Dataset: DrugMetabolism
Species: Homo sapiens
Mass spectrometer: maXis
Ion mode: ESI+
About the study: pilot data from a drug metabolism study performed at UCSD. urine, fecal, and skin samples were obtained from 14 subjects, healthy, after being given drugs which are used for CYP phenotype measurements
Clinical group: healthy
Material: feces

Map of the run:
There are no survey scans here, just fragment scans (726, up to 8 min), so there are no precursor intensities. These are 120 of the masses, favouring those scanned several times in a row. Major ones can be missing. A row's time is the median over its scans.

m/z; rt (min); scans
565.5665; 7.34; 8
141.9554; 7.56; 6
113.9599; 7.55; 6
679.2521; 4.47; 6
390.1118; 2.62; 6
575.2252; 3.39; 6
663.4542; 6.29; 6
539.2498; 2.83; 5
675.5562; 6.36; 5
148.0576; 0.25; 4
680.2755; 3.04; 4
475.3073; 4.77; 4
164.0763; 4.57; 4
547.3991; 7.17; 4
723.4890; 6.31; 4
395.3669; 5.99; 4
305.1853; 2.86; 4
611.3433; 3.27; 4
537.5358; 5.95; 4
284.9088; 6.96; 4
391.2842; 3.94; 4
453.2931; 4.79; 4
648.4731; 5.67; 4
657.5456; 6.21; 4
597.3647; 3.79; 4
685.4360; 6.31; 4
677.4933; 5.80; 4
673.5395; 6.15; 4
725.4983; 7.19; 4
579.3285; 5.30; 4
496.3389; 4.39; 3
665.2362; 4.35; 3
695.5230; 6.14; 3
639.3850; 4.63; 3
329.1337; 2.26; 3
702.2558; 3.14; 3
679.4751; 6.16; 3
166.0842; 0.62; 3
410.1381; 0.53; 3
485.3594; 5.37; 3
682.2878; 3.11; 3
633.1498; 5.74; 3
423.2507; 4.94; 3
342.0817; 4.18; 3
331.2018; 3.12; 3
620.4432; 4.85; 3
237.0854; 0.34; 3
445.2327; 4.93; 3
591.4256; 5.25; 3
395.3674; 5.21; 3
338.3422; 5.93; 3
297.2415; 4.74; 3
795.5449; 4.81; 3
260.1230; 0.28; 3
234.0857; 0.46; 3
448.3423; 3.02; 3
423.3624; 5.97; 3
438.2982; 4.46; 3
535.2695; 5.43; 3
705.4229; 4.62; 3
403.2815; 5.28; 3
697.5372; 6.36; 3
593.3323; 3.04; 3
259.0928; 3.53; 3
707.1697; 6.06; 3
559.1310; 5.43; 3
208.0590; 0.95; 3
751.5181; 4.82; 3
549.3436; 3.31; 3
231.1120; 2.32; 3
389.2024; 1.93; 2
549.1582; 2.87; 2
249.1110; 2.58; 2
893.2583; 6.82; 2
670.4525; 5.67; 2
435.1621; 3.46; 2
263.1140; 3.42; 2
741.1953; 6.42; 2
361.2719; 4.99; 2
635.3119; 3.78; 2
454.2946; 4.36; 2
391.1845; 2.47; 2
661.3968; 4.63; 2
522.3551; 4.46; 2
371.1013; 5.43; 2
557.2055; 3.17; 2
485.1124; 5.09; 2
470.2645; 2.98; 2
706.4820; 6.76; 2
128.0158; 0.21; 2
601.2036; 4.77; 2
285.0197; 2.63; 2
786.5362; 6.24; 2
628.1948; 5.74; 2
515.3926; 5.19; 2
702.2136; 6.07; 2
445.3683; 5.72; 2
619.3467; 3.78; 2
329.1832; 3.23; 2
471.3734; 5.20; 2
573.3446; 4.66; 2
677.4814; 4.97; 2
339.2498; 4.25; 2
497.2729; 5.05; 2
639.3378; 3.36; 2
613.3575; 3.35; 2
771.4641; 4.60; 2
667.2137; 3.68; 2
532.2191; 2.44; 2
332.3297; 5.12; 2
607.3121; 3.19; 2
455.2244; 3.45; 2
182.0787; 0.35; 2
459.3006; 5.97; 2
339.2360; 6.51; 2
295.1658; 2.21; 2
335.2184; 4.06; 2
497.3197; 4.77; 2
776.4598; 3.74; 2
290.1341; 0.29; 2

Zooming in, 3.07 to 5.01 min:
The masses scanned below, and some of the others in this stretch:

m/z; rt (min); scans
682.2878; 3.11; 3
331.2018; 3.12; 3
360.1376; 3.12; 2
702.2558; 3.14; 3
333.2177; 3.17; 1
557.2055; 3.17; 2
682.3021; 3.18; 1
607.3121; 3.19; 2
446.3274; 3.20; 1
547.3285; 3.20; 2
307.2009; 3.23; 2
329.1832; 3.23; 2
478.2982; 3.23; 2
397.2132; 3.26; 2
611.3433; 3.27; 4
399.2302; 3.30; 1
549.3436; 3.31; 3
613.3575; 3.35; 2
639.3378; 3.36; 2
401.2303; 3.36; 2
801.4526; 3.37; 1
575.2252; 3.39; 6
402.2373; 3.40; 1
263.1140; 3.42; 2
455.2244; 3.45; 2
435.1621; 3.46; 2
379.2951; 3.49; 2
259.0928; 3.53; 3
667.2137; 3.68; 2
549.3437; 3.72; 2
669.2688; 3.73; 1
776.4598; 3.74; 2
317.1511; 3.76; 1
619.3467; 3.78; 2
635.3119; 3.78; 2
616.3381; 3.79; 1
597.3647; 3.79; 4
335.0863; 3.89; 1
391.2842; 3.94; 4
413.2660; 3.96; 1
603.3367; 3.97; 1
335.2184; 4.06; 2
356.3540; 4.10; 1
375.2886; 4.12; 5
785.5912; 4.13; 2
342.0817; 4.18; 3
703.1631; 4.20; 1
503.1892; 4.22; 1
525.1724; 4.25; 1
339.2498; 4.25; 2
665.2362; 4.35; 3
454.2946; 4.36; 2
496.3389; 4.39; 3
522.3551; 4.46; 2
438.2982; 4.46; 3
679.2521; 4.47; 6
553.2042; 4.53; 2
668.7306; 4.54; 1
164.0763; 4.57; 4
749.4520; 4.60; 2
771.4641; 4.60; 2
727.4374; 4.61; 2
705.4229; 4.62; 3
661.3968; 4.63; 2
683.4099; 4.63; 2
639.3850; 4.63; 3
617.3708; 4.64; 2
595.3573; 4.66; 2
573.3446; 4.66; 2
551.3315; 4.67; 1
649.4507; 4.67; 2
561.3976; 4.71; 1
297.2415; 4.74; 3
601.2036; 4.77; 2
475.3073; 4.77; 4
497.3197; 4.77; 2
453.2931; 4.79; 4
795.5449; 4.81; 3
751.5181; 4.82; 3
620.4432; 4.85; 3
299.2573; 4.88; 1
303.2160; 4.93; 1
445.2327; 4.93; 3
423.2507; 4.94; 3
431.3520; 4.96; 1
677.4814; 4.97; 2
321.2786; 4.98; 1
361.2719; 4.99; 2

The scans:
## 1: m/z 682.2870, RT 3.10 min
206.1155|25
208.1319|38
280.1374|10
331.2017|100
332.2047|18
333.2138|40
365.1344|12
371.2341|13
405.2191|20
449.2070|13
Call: Ranked ion formulas (unconfirmed): C36H44NO12+ 0.11. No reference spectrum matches.

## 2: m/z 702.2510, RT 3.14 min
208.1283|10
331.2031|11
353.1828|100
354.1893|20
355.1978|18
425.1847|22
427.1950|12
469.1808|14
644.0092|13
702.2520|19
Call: Tentative composition C35H41O15+. The selected precursor is its M+1 isotope peak.

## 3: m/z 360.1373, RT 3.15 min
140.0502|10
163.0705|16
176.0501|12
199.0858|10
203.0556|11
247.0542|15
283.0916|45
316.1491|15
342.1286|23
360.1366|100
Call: Ranked ion formulas (unconfirmed): C14H22N3O8+ 0.21. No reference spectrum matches.

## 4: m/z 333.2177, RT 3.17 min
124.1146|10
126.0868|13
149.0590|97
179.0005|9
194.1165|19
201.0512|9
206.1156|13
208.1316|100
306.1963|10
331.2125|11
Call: Tentative composition C19H29N2O3+.
Peak formulas, by exact mass:
- 149.0590 C9H9O2+
- 194.1165 C11H16NO2+
- 206.1156 C12H16NO2+
- 208.1316 C12H18NO2+

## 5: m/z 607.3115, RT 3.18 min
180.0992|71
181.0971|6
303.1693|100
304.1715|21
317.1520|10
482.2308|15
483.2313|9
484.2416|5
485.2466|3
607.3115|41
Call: Likely formula C33H42N4O7 ([M+H]+, ion C33H43N4O7+). Class: Tetrapyrroles and derivatives.
Peak formulas, by exact mass:
- 181.0971 C9H13N2O2+
- 303.1693 C17H23N2O3+
- 317.1520 C22H21O2+
- 483.2313 C28H35O7+
- 607.3115 C33H43N4O7+ precursor

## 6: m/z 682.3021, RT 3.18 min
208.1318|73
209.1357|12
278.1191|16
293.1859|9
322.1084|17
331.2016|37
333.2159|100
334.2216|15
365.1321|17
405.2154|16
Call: Ranked ion formulas (unconfirmed): C40H44NO9+ 0.12. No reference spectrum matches.

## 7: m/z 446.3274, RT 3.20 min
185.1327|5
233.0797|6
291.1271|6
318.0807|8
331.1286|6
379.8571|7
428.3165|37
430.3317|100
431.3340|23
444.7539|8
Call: Tentative composition C27H44NO4+.

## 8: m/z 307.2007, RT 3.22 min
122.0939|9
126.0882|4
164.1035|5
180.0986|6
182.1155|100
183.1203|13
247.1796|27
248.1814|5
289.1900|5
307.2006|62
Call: Likely formula C17H26N2O3 ([M+H]+, ion C17H27N2O3+).
Peak formulas, by exact mass:
- 182.1155 C10H16NO2+
- 247.1796 C15H23N2O+ (C2H4O2 lost)
- 289.1900 C17H25N2O2+ (H2O lost)
- 307.2006 C17H27N2O3+ precursor

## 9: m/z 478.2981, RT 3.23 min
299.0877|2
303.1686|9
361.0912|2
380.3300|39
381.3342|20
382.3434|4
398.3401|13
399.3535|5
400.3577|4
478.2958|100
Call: Losses from the precursor: SO3 to 398.3401. Ranked ion formulas (unconfirmed): C27H44NO4S+ 0.26. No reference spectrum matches.

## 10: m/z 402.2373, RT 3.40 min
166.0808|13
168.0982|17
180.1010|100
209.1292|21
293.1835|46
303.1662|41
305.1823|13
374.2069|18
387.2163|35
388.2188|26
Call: Losses from the precursor: C2H4 to 374.2069. Ranked ion formulas (unconfirmed): C22H32N3O4+ 0.16. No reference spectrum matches.

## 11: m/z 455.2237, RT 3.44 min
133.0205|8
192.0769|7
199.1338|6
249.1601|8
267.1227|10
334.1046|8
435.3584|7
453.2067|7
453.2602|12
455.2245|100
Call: Composition C21H36NaO9+; not identified further. Another ion of the same compound would help confirm this.

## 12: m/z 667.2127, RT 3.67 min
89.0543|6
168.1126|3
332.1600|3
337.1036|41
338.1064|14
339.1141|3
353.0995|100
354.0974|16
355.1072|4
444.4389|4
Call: Ranked ion formulas (unconfirmed): C31H40O14P+ 0.12. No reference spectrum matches.

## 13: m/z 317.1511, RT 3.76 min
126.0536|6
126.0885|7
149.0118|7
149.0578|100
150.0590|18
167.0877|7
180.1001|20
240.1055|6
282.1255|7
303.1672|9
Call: Likely formula C17H20N2O4 ([M+H]+, ion C17H21N2O4+). A better scan would help confirm this.
Peak formulas, by exact mass:
- 126.0536 C6H8NO2+
- 149.0578 C9H9O2+
- 180.1001 C10H14NO2+

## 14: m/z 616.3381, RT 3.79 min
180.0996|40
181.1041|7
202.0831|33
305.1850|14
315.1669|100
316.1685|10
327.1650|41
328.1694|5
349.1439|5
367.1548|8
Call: Tentative composition C30H50NO12+. Another ion of the same compound would help confirm this.
Peak formulas, by exact mass:
- 180.0996 C10H14NO2+
- 327.1650 C13H27O9+
- 367.1548 C15H27O10+

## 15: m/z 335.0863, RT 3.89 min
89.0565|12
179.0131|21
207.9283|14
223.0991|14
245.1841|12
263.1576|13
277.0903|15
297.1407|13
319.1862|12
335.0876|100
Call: Tentative composition C18H16NaO5+. Another ion of the same compound would help confirm this.

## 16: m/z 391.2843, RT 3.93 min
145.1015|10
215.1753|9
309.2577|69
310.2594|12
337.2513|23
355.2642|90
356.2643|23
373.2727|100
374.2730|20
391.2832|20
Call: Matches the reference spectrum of 12-Ketolithocholic acid. Formula C24H38O4, ion [M+H]+, structure CC(CCC(=O)O)C1CCC2C3CCC4CC(O)CCC4(C)C3CC(=O)C12C. (Lipids and lipid-like molecules / Steroids and steroid derivatives).
Peak formulas, by exact mass:
- 145.1015 C11H13+
- 309.2577 C23H33+
- 337.2513 C24H33O+ (3 H2O lost)
- 355.2642 C24H35O2+ (2 H2O lost)
- 373.2727 C24H37O3+ (H2O lost)
- 391.2832 C24H39O4+ precursor

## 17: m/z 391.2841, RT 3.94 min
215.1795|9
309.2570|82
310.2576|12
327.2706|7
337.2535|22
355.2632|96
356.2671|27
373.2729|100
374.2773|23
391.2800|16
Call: [M+H]+, C24H38O4, CC(CCC(=O)O)C1CCC2C3CCC4CC(O)CCC4(C)C3CC(=O)C12C, 12-Ketolithocholic acid [level 2]. Class: Lipids and lipid-like molecules > Steroids and steroid derivatives.
Peak formulas, by exact mass:
- 215.1795 C16H23+
- 309.2570 C23H33+
- 337.2535 C24H33O+ (3 H2O lost)
- 355.2632 C24H35O2+ (2 H2O lost)
- 373.2729 C24H37O3+ (H2O lost)
- 391.2800 C24H39O4+ precursor

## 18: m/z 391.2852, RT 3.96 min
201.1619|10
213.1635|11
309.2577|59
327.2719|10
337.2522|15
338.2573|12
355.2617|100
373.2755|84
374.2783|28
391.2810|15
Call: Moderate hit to 12-Ketolithocholic acid, CC(CCC(=O)O)C1CCC2C3CCC4CC(O)CCC4(C)C3CC(=O)C12C; C24H38O4 as [M+H]+. The formula is firmer than the structure. Class: Lipids and lipid-like molecules > Steroids and steroid derivatives.
Peak formulas, by exact mass:
- 201.1619 C15H21+
- 213.1635 C16H21+
- 309.2577 C23H33+
- 337.2522 C24H33O+ (3 H2O lost)
- 355.2617 C24H35O2+ (2 H2O lost)
- 373.2755 C24H37O3+ (H2O lost)
- 391.2810 C24H39O4+ precursor

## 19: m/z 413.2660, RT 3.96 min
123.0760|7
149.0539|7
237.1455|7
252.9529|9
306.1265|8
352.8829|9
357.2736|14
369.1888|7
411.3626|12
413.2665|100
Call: Elutes with scan 16, and together they fit one molecule, C24H38O4, as [M+H]+ there and [M+Na]+ here. So this ion is probably C24H38NaO4+.

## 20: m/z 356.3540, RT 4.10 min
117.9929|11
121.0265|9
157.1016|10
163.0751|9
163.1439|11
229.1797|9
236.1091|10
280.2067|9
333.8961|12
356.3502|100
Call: Tentative composition C22H46NO2+. A better scan would help confirm this.

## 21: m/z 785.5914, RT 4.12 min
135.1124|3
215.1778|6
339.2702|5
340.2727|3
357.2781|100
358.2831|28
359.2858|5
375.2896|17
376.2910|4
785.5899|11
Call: Composition C48H81O8+; not identified further. Class: Steroids and steroid derivatives.
Peak formulas, by exact mass:
- 215.1778 C16H23+
- 339.2702 C24H35O+
- 357.2781 C24H37O2+
- 375.2896 C24H39O3+
- 785.5899 C48H81O8+ precursor

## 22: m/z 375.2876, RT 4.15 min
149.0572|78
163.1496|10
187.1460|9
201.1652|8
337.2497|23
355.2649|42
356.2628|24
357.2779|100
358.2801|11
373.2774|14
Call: Likely formula C24H38O3 ([M+H]+, ion C24H39O3+).

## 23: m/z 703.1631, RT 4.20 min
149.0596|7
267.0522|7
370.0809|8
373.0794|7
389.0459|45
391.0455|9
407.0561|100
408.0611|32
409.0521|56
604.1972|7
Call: Ranked ion formulas (unconfirmed): C28H35N2O17S+ 0.12. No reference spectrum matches.

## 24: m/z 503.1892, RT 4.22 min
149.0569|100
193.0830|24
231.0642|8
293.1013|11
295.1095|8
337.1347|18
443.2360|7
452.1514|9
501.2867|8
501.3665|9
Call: Tentative composition C26H31O10+. A better scan would help confirm this. Some main peaks are unassigned, so the spectrum may be mixed.

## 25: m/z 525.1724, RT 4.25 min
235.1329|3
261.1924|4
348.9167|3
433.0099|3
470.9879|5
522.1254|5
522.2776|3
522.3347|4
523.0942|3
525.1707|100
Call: Composition C26H30NaO10+; not identified further. Another ion of the same compound would help confirm this.

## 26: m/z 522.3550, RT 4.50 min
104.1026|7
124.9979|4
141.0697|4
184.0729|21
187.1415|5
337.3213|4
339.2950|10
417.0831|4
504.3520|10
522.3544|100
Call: Composition C26H53NO7P+; not identified further.

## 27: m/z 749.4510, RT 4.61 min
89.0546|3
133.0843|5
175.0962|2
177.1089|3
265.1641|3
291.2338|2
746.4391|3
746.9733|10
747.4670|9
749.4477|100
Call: Tentative composition C34H69O17+.

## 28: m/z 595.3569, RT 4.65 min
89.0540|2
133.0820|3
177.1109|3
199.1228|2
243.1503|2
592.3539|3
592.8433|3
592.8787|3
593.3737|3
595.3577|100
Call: Formula: undetermined. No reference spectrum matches.

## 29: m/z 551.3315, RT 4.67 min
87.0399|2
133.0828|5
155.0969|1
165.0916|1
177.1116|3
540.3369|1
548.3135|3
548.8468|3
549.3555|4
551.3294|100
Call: Formula: undetermined. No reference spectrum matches.

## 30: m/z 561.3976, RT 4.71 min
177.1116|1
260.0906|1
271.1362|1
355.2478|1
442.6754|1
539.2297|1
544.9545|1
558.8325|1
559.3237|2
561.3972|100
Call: Tentative composition C28H58NaO9+. A better scan would help confirm this.

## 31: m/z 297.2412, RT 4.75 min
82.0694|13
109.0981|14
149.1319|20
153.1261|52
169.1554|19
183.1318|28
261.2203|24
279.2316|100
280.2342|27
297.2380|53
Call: Composition C18H33O3+; not identified further.
Peak formulas, by exact mass:
- 149.1319 C11H17+
- 153.1261 C10H17O+
- 261.2203 C18H29O+ (2 H2O lost)
- 279.2316 C18H31O2+ (H2O lost)
- 297.2380 C18H33O3+ precursor

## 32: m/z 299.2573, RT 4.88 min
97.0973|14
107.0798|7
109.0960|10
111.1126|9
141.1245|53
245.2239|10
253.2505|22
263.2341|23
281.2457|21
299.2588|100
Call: Composition C18H35O3+; not identified further. A better scan would help confirm this.

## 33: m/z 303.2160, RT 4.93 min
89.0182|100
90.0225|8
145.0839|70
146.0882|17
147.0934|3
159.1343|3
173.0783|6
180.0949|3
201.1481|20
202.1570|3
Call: Composition C16H31O5+; not identified further. A better scan would help confirm this. Some main peaks are unassigned, so the spectrum may be mixed.

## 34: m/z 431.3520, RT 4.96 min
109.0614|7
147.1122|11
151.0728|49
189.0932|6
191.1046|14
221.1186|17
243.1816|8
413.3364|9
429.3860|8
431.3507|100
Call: Tentative composition C28H47O3+.

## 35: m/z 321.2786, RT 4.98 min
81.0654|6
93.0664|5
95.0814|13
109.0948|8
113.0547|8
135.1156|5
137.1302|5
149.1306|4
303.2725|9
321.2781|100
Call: Composition C21H37O2+; not identified further.

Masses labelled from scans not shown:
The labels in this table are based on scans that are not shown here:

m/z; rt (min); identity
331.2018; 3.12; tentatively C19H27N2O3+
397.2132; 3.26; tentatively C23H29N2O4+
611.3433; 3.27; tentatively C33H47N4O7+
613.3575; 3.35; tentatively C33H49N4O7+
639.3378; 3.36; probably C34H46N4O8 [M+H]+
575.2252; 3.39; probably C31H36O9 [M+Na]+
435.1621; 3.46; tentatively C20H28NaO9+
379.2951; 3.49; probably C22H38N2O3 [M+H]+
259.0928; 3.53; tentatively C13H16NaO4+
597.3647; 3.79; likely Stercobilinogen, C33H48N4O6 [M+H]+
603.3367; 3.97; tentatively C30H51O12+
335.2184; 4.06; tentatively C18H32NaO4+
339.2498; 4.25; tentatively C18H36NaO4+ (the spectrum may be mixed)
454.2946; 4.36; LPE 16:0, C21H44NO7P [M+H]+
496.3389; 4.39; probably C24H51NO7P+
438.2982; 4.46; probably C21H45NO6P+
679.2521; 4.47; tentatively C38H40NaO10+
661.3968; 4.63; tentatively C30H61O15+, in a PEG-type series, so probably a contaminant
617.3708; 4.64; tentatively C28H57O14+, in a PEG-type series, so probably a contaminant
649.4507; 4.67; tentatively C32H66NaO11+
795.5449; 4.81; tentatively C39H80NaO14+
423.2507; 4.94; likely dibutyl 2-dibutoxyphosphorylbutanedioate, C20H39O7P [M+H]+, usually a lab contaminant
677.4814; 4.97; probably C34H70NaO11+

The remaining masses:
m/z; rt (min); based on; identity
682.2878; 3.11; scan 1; not assigned
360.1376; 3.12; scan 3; not assigned
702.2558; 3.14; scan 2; perhaps an isotope peak of C35H41O15+
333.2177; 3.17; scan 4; tentatively C19H29N2O3+
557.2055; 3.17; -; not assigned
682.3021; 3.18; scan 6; not assigned
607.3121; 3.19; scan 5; probably C33H42N4O7 [M+H]+
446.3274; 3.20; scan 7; tentatively C27H44NO4+
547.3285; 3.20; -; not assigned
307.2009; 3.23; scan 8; probably C17H26N2O3 [M+H]+
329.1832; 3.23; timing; probably [M+Na]+ of the molecule that gives 307.2009 (C17H26N2O3)
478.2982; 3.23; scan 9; not assigned
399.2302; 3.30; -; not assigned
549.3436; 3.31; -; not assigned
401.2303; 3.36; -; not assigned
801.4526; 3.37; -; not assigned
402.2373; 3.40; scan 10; not assigned
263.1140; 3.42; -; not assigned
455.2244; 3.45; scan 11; probably C21H36NaO9+
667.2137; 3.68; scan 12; not assigned
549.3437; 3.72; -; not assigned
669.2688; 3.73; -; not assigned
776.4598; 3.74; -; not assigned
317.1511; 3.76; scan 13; probably C17H20N2O4 [M+H]+
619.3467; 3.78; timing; probably [M+Na]+ of the molecule that gives 597.3647 (likely Stercobilinogen)
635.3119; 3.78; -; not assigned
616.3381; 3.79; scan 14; tentatively C30H50NO12+
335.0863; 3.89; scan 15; tentatively C18H16NaO5+
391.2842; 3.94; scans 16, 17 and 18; putatively 12-Ketolithocholic acid, C24H38O4 [M+H]+
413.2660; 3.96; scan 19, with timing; probably [M+Na]+ of the molecule that gives 391.2842 (putatively 12-Ketolithocholic acid)
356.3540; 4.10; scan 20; tentatively C22H46NO2+
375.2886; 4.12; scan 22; probably C24H38O3 [M+H]+
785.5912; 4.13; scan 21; C48H81O8+
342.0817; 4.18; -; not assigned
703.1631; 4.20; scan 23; not assigned
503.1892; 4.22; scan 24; tentatively C26H31O10+ (the spectrum may be mixed)
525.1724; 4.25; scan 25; probably C26H30NaO10+
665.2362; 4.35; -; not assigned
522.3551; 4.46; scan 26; probably C26H53NO7P+
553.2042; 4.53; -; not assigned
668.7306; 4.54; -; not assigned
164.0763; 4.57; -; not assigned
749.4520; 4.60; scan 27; tentatively C34H69O17+, in a PEG-type series, so probably a contaminant
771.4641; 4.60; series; probably an ethoxylated polymer, one of a series with steps of C2H4O
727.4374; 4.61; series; probably an ethoxylated polymer, one of a series with steps of C2H4O
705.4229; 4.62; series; probably an ethoxylated polymer, one of a series with steps of C2H4O
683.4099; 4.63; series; probably an ethoxylated polymer, one of a series with steps of C2H4O
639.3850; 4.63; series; probably an ethoxylated polymer, one of a series with steps of C2H4O
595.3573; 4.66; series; probably an ethoxylated polymer, one of a series with steps of C2H4O
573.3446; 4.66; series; probably an ethoxylated polymer, one of a series with steps of C2H4O
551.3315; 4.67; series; probably an ethoxylated polymer, one of a series with steps of C2H4O
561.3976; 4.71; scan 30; tentatively C28H58NaO9+
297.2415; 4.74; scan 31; C18H33O3+
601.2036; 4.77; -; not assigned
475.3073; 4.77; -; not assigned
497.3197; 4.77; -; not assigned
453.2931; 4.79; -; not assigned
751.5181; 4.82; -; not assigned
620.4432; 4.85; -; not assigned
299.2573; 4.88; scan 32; probably C18H35O3+
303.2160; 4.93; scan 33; probably C16H31O5+ (the spectrum may be mixed)
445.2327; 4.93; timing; probably [M+Na]+ of the molecule that gives 423.2507 (likely dibutyl 2-dibutoxyphosphorylbutanedioate), usually a lab contaminant
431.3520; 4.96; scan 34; tentatively C28H47O3+
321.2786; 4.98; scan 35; probably C21H37O2+
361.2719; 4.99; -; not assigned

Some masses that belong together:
- At 3.23 min, 2 masses probably come from one molecule, C17H26N2O3: 307.2009 [M+H]+ and 329.1832 [M+Na]+.
- At 3.79 min, 2 masses probably come from one molecule, likely Stercobilinogen (C33H48N4O6): 597.3647 [M+H]+ and 619.3467 [M+Na]+.
- At 3.94 min, 2 masses probably come from one molecule, putatively 12-Ketolithocholic acid (C24H38O4): 391.2842 [M+H]+ and 413.2660 [M+Na]+.
- At 4.94 min, 2 masses probably come from one molecule, likely dibutyl 2-dibutoxyphosphorylbutanedioate (C20H39O7P), usually a lab contaminant: 423.2507 [M+H]+ and 445.2327 [M+Na]+.